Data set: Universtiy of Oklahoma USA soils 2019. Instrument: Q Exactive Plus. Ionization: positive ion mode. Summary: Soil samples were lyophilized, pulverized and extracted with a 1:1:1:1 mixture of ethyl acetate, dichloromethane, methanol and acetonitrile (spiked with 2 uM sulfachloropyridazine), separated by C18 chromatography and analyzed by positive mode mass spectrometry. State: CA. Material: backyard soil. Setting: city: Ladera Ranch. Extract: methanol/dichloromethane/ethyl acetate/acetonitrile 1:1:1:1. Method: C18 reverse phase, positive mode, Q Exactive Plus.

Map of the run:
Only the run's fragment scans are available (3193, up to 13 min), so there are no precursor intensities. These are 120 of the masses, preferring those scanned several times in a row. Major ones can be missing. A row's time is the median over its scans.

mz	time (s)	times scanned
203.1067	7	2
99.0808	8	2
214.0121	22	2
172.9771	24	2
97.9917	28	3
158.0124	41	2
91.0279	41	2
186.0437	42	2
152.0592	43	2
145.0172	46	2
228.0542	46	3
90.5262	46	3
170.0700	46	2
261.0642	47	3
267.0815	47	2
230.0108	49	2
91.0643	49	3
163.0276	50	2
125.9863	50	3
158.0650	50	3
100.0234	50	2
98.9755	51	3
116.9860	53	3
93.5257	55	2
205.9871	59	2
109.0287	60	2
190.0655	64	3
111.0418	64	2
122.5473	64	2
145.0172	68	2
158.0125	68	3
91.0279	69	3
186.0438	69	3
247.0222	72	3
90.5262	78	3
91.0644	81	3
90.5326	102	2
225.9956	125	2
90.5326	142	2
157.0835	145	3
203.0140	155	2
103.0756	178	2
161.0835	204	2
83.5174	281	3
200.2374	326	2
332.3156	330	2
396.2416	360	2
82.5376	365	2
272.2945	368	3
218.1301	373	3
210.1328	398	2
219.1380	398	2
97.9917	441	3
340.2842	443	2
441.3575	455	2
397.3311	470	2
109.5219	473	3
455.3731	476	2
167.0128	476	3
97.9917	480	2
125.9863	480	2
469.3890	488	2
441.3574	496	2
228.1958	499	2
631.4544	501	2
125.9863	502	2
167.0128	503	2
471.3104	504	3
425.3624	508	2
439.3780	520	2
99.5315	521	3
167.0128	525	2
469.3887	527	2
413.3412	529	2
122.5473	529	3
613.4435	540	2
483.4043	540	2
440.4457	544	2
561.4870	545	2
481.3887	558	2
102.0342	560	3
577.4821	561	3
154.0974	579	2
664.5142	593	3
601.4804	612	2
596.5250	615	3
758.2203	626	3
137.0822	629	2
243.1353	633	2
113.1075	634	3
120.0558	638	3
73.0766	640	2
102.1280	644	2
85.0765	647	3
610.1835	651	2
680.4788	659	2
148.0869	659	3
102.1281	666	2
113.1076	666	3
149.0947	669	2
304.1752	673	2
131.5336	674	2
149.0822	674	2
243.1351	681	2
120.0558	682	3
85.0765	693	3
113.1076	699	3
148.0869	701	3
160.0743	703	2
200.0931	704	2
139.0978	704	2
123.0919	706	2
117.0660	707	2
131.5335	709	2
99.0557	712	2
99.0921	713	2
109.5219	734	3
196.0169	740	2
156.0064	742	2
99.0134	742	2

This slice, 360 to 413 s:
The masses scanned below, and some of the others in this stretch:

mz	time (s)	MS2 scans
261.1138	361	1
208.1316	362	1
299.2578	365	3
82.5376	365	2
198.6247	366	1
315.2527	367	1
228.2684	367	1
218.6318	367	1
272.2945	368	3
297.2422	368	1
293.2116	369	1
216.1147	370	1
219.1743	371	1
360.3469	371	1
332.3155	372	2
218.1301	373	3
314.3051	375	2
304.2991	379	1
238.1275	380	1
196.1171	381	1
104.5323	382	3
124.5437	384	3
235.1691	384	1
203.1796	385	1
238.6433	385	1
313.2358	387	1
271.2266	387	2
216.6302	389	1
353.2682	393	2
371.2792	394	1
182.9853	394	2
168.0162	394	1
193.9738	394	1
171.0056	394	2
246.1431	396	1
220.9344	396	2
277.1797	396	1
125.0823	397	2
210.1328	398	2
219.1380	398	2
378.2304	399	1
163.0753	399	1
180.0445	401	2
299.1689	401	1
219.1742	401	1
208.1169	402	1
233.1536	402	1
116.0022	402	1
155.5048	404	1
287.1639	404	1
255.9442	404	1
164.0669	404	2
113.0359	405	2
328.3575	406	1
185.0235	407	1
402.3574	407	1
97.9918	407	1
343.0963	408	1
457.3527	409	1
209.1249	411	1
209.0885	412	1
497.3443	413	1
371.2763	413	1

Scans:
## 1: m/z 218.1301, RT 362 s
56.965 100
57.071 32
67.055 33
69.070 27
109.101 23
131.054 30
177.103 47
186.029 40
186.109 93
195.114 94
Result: By mass alone: 109.101 C8H13+, 69.070 C5H9+, 67.055 C5H7+, 57.071 C4H9+.

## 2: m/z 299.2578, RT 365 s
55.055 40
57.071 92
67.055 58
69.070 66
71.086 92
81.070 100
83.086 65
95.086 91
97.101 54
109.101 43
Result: C18H35O3+; most likely C18H34O3 as [M+H]+. No structure assigned. Estimated probability 0.84. Likely class: Fatty Acyls.
Peak assignments:
55.055: C4H7+
57.071: C4H9+
67.055: C5H7+
69.070: C5H9+
71.086: C5H11+
81.070: C6H9+
83.086: C6H11+
95.086: C7H11+
97.101: C7H13+
109.101: C8H13+ (C10H22O3 lost)

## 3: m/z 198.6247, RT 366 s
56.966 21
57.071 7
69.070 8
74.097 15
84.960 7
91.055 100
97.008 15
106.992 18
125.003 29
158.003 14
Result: No confident match or formula.

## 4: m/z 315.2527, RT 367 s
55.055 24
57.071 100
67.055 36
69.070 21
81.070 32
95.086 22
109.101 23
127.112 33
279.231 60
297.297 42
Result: A weak lead: FA 18:1;O2, C18H34O4, [M+H]+. Estimated probability 0.57.
Peak assignments:
55.055: C4H7+
57.071: C4H9+
67.055: C5H7+
69.070: C5H9+
81.070: C6H9+
95.086: C7H11+
109.101: C8H13+
127.112: C8H15O+ (C10H20O3 lost)

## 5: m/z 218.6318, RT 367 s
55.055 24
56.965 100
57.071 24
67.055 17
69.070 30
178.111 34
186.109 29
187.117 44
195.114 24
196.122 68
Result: Not annotated.

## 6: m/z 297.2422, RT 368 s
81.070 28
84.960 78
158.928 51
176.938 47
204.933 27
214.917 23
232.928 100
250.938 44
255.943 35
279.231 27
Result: Composition C18H33O3+; not identified further. Another ion of the same compound would help confirm this. Much of the strong signal is not assigned to this ion.

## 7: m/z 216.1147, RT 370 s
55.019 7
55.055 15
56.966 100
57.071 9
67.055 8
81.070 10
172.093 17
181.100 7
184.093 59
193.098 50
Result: By mass alone: 81.070 C6H9+, 67.055 C5H7+, 57.071 C4H9+, 55.019 C3H3O+.

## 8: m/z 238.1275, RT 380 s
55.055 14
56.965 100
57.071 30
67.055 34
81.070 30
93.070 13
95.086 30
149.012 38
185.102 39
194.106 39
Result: By mass alone: 95.086 C7H11+, 93.070 C7H9+, 81.070 C6H9+, 67.055 C5H7+, 55.055 C4H7+.

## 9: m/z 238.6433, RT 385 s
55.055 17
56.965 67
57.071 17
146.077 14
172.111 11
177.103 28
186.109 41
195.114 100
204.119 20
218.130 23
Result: No confident match or formula.

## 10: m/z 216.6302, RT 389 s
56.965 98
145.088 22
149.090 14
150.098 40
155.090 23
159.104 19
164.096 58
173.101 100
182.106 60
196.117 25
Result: No annotation.

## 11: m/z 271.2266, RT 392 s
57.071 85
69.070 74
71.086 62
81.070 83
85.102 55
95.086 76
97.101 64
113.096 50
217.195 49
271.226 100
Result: Composition C16H31O3+; not identified further. Estimated probability 0.99.
Peak assignments:
57.071: C4H9+
69.070: C5H9+
71.086: C5H11+
81.070: C6H9+ (C10H22O3 lost)
85.102: C6H13+ (C10H18O3 lost)
95.086: C7H11+ (C9H20O3 lost)
97.101: C7H13+ (C9H18O3 lost)
113.096: C7H13O+ (C9H18O2 lost)
217.195: C16H25+ (3 H2O lost)
271.226: C16H31O3+ precursor

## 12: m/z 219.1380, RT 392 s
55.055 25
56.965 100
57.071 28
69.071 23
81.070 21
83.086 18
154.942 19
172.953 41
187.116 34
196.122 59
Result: C14H19O2+; most likely C14H18O2 as [M+H]+. No structure assigned. Much of the strong signal is not assigned to this ion.

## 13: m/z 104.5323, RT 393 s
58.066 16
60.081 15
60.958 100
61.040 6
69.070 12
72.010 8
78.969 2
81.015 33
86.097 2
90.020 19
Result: Unassigned.

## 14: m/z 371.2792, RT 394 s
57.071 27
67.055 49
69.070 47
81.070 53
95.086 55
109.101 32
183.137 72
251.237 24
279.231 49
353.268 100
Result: Composition C21H39O5+; not identified further. Estimated probability 0.99.
Peak assignments:
57.071: C4H9+
67.055: C5H7+
69.070: C5H9+
81.070: C6H9+
95.086: C7H11+
109.101: C8H13+
183.137: C11H19O2+ (C10H20O3 lost)
251.237: C17H31O+ (C4H8O4 lost)

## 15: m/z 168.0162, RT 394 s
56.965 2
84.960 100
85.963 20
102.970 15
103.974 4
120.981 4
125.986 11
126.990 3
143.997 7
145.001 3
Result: Reads as inorganic or metal-containing ion. Estimated probability 0.80.

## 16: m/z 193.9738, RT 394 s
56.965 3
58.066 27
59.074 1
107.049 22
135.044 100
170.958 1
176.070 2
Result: No confident match or formula.

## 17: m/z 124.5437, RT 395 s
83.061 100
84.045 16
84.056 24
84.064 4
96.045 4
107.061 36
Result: No annotation.

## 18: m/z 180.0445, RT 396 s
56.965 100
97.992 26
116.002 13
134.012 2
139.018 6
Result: Likely calcium adduct ion: CaC6H10N3O+. Estimated probability 0.90.

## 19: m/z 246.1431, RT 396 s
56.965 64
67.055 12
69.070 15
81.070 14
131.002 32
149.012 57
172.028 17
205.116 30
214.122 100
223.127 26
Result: No annotation.

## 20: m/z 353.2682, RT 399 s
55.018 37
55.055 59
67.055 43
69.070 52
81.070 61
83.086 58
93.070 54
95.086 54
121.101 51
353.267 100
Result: By mass alone: 121.101 C9H13+, 95.086 C7H11+, 93.070 C7H9+, 83.086 C6H11+, 81.070 C6H9+, 69.070 C5H9+, 67.055 C5H7+, 55.018 C3H3O+.

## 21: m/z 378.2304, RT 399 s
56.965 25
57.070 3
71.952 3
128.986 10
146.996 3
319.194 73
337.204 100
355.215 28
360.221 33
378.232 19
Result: Mass differences fit H2O to 360.221. Ranked ion formulas (unconfirmed): C18H36NO5S+, score 0.84; C21H33ClN3O+, score 0.16. If right, neutral C18H35NO5S, [M+H]+. If C18H36NO5S+: assigned ions: 360.221 C18H34NO4S+, 337.204 C16H33O5S+, 319.194 C16H31O4S+, 128.986 CH5O5S+.

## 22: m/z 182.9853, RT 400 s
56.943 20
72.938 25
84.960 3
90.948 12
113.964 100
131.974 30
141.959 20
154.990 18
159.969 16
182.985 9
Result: Reads as inorganic or metal-containing ion. Estimated probability 0.80.

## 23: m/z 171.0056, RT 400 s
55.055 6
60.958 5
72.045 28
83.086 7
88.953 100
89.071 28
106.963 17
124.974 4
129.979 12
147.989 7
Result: Not annotated.

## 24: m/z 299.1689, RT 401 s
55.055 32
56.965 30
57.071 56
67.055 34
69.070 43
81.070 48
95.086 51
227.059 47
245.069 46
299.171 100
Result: By mass alone: 95.086 C7H11+, 81.070 C6H9+, 69.070 C5H9+, 67.055 C5H7+, 57.071 C4H9+, 55.055 C4H7+. Ranked ion formulas (unconfirmed): C12H27O8+, score 0.13.

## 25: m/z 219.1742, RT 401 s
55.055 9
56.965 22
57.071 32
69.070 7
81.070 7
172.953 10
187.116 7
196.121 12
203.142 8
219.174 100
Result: Composition C15H23O+; not identified further. Estimated probability 0.95.
Peak assignments:
55.055: C4H7+ (C11H16O lost)
57.071: C4H9+ (C11H14O lost)
69.070: C5H9+ (C10H14O lost)
81.070: C6H9+ (C9H14O lost)
219.174: C15H23O+ precursor

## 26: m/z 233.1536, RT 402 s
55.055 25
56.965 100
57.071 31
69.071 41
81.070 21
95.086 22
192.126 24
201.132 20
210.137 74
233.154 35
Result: Composition C15H21O2+; not identified further.

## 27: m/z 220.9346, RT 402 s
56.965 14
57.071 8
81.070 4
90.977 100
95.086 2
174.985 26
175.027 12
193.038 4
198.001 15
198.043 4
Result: Reads as inorganic or metal-containing ion. This scan alone may not settle the call. Estimated probability 0.78.

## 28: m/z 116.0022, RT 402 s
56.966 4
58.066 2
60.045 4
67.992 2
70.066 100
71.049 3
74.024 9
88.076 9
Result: Unknown.

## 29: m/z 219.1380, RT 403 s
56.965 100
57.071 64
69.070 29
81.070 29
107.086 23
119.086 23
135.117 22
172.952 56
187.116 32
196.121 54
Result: Best ion formula, uncertain: C14H19O2+.

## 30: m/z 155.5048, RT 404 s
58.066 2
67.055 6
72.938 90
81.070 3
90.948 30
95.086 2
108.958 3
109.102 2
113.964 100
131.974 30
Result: Reads as inorganic or metal-containing ion. Estimated probability 0.80.

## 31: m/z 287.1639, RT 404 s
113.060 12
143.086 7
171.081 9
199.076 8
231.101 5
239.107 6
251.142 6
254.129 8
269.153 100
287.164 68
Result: C18H23O3+; most likely C18H22O3 as [M+H]+. No structure assigned.

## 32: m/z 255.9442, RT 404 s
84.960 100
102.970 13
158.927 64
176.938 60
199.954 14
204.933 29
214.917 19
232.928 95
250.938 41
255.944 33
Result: Reads as inorganic or metal-containing ion. Estimated probability 0.80.

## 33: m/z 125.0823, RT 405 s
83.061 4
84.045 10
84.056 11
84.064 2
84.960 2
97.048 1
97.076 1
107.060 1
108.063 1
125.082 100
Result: By mass alone: 97.076 C5H9N2+, 84.056 C3H6N3+, 84.045 C4H6NO+, 83.061 C4H7N2+. Possible markers: 84.045 (glutamate or glutamine fragment).

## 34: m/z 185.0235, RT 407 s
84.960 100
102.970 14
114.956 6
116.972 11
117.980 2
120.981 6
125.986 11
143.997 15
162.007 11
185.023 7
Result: Likely calcium adduct ion: CaC5H9N2O3+. Estimated probability 0.93.

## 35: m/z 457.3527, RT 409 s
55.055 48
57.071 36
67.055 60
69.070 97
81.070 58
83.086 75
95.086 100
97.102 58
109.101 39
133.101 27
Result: Ranked ion formulas (unconfirmed): C26H49O6+, score 0.79; C27H45N4O2+, score 0.21. If right, neutral C26H48O6, [M+H]+. If C26H49O6+: assigned product ions: 133.101 C10H13+, 109.101 C8H13+, 97.102 C7H13+, 95.086 C7H11+, 83.086 C6H11+, 81.070 C6H9+, 69.070 C5H9+, 67.055 C5H7+, 57.071 C4H9+, 55.055 C4H7+.

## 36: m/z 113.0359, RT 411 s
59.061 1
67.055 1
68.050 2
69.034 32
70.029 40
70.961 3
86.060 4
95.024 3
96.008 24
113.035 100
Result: Tentatively Uracil, O=c1cc[nH]c(=O)[nH]1 (C4H4N2O2, [M+H]+). Estimated probability 0.52.
Structure candidates for C4H4N2O2 [M+H]+, most likely first:
0.52 Uracil, O=c1cc[nH]c(=O)[nH]1
0.48 something else
Peak assignments:
70.029: C3H4NO+ (HNCO lost)
95.024: C4H3N2O+ (H2O lost)
96.008: C4H2NO2+ (NH3 lost)
113.035: C4H5N2O2+ precursor

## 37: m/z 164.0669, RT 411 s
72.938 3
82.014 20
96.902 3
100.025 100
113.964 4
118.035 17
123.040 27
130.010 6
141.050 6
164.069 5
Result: Likely magnesium adduct ion: MgC6H10N3O+. Estimated probability 0.56.

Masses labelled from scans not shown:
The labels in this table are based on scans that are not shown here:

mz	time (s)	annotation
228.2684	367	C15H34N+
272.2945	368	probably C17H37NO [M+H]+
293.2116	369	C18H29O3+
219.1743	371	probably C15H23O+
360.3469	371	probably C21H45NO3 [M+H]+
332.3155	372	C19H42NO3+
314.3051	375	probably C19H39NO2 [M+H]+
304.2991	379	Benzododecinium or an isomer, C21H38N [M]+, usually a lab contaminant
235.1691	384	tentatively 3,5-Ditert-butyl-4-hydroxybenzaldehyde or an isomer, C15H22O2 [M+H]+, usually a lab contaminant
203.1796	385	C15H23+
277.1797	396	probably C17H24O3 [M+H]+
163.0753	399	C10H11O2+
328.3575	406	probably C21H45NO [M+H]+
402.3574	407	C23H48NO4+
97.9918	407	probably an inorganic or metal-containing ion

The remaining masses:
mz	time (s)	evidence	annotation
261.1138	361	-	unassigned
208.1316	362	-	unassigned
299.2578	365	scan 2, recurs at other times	probably C18H34O3 [M+H]+ (perhaps background, or a peak's tail)
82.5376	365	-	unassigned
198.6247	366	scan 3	unassigned
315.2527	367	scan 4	tentatively FA 18:1;O2, C18H34O4 [M+H]+
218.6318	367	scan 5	unassigned
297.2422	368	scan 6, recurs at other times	probably C18H33O3+ (the spectrum may be mixed) (perhaps background, or a peak's tail)
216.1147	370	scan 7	unassigned
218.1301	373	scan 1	unassigned
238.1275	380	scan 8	unassigned
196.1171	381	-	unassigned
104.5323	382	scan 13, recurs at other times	unassigned (perhaps background, or a peak's tail)
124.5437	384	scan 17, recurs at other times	unassigned (perhaps background, or a peak's tail)
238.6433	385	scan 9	unassigned
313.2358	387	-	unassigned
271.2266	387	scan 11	C16H31O3+
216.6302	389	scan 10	unassigned
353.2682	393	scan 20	unassigned
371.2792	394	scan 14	C21H39O5+
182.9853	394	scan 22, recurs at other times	probably an inorganic or metal-containing ion (perhaps background, or a peak's tail)
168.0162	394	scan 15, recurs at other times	probably an inorganic or metal-containing ion (perhaps background, or a peak's tail)
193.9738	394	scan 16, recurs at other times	unassigned (perhaps background, or a peak's tail)
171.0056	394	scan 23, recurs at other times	unassigned (perhaps background, or a peak's tail)
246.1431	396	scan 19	unassigned
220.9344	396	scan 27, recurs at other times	probably an inorganic or metal-containing ion (perhaps background, or a peak's tail)
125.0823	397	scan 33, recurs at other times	unassigned (perhaps background, or a peak's tail)
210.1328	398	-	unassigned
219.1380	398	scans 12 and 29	probably C14H18O2 [M+H]+ (the spectrum may be mixed)
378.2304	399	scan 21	unassigned
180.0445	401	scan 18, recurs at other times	probably a calcium adduct ion (perhaps background, or a peak's tail)
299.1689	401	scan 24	unassigned
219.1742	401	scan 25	C15H23O+
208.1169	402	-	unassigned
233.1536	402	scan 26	probably C15H21O2+
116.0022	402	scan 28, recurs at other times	unassigned (perhaps background, or a peak's tail)
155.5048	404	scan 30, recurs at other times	probably an inorganic or metal-containing ion (perhaps background, or a peak's tail)
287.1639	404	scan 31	probably C18H22O3 [M+H]+
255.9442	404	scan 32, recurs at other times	probably an inorganic or metal-containing ion (perhaps background, or a peak's tail)
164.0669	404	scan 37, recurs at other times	probably a magnesium adduct ion (perhaps background, or a peak's tail)
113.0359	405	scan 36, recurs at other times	tentatively Uracil, C4H4N2O2 [M+H]+ (perhaps background, or a peak's tail)
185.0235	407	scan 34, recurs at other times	probably a calcium adduct ion (perhaps background, or a peak's tail)
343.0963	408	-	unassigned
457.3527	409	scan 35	unassigned
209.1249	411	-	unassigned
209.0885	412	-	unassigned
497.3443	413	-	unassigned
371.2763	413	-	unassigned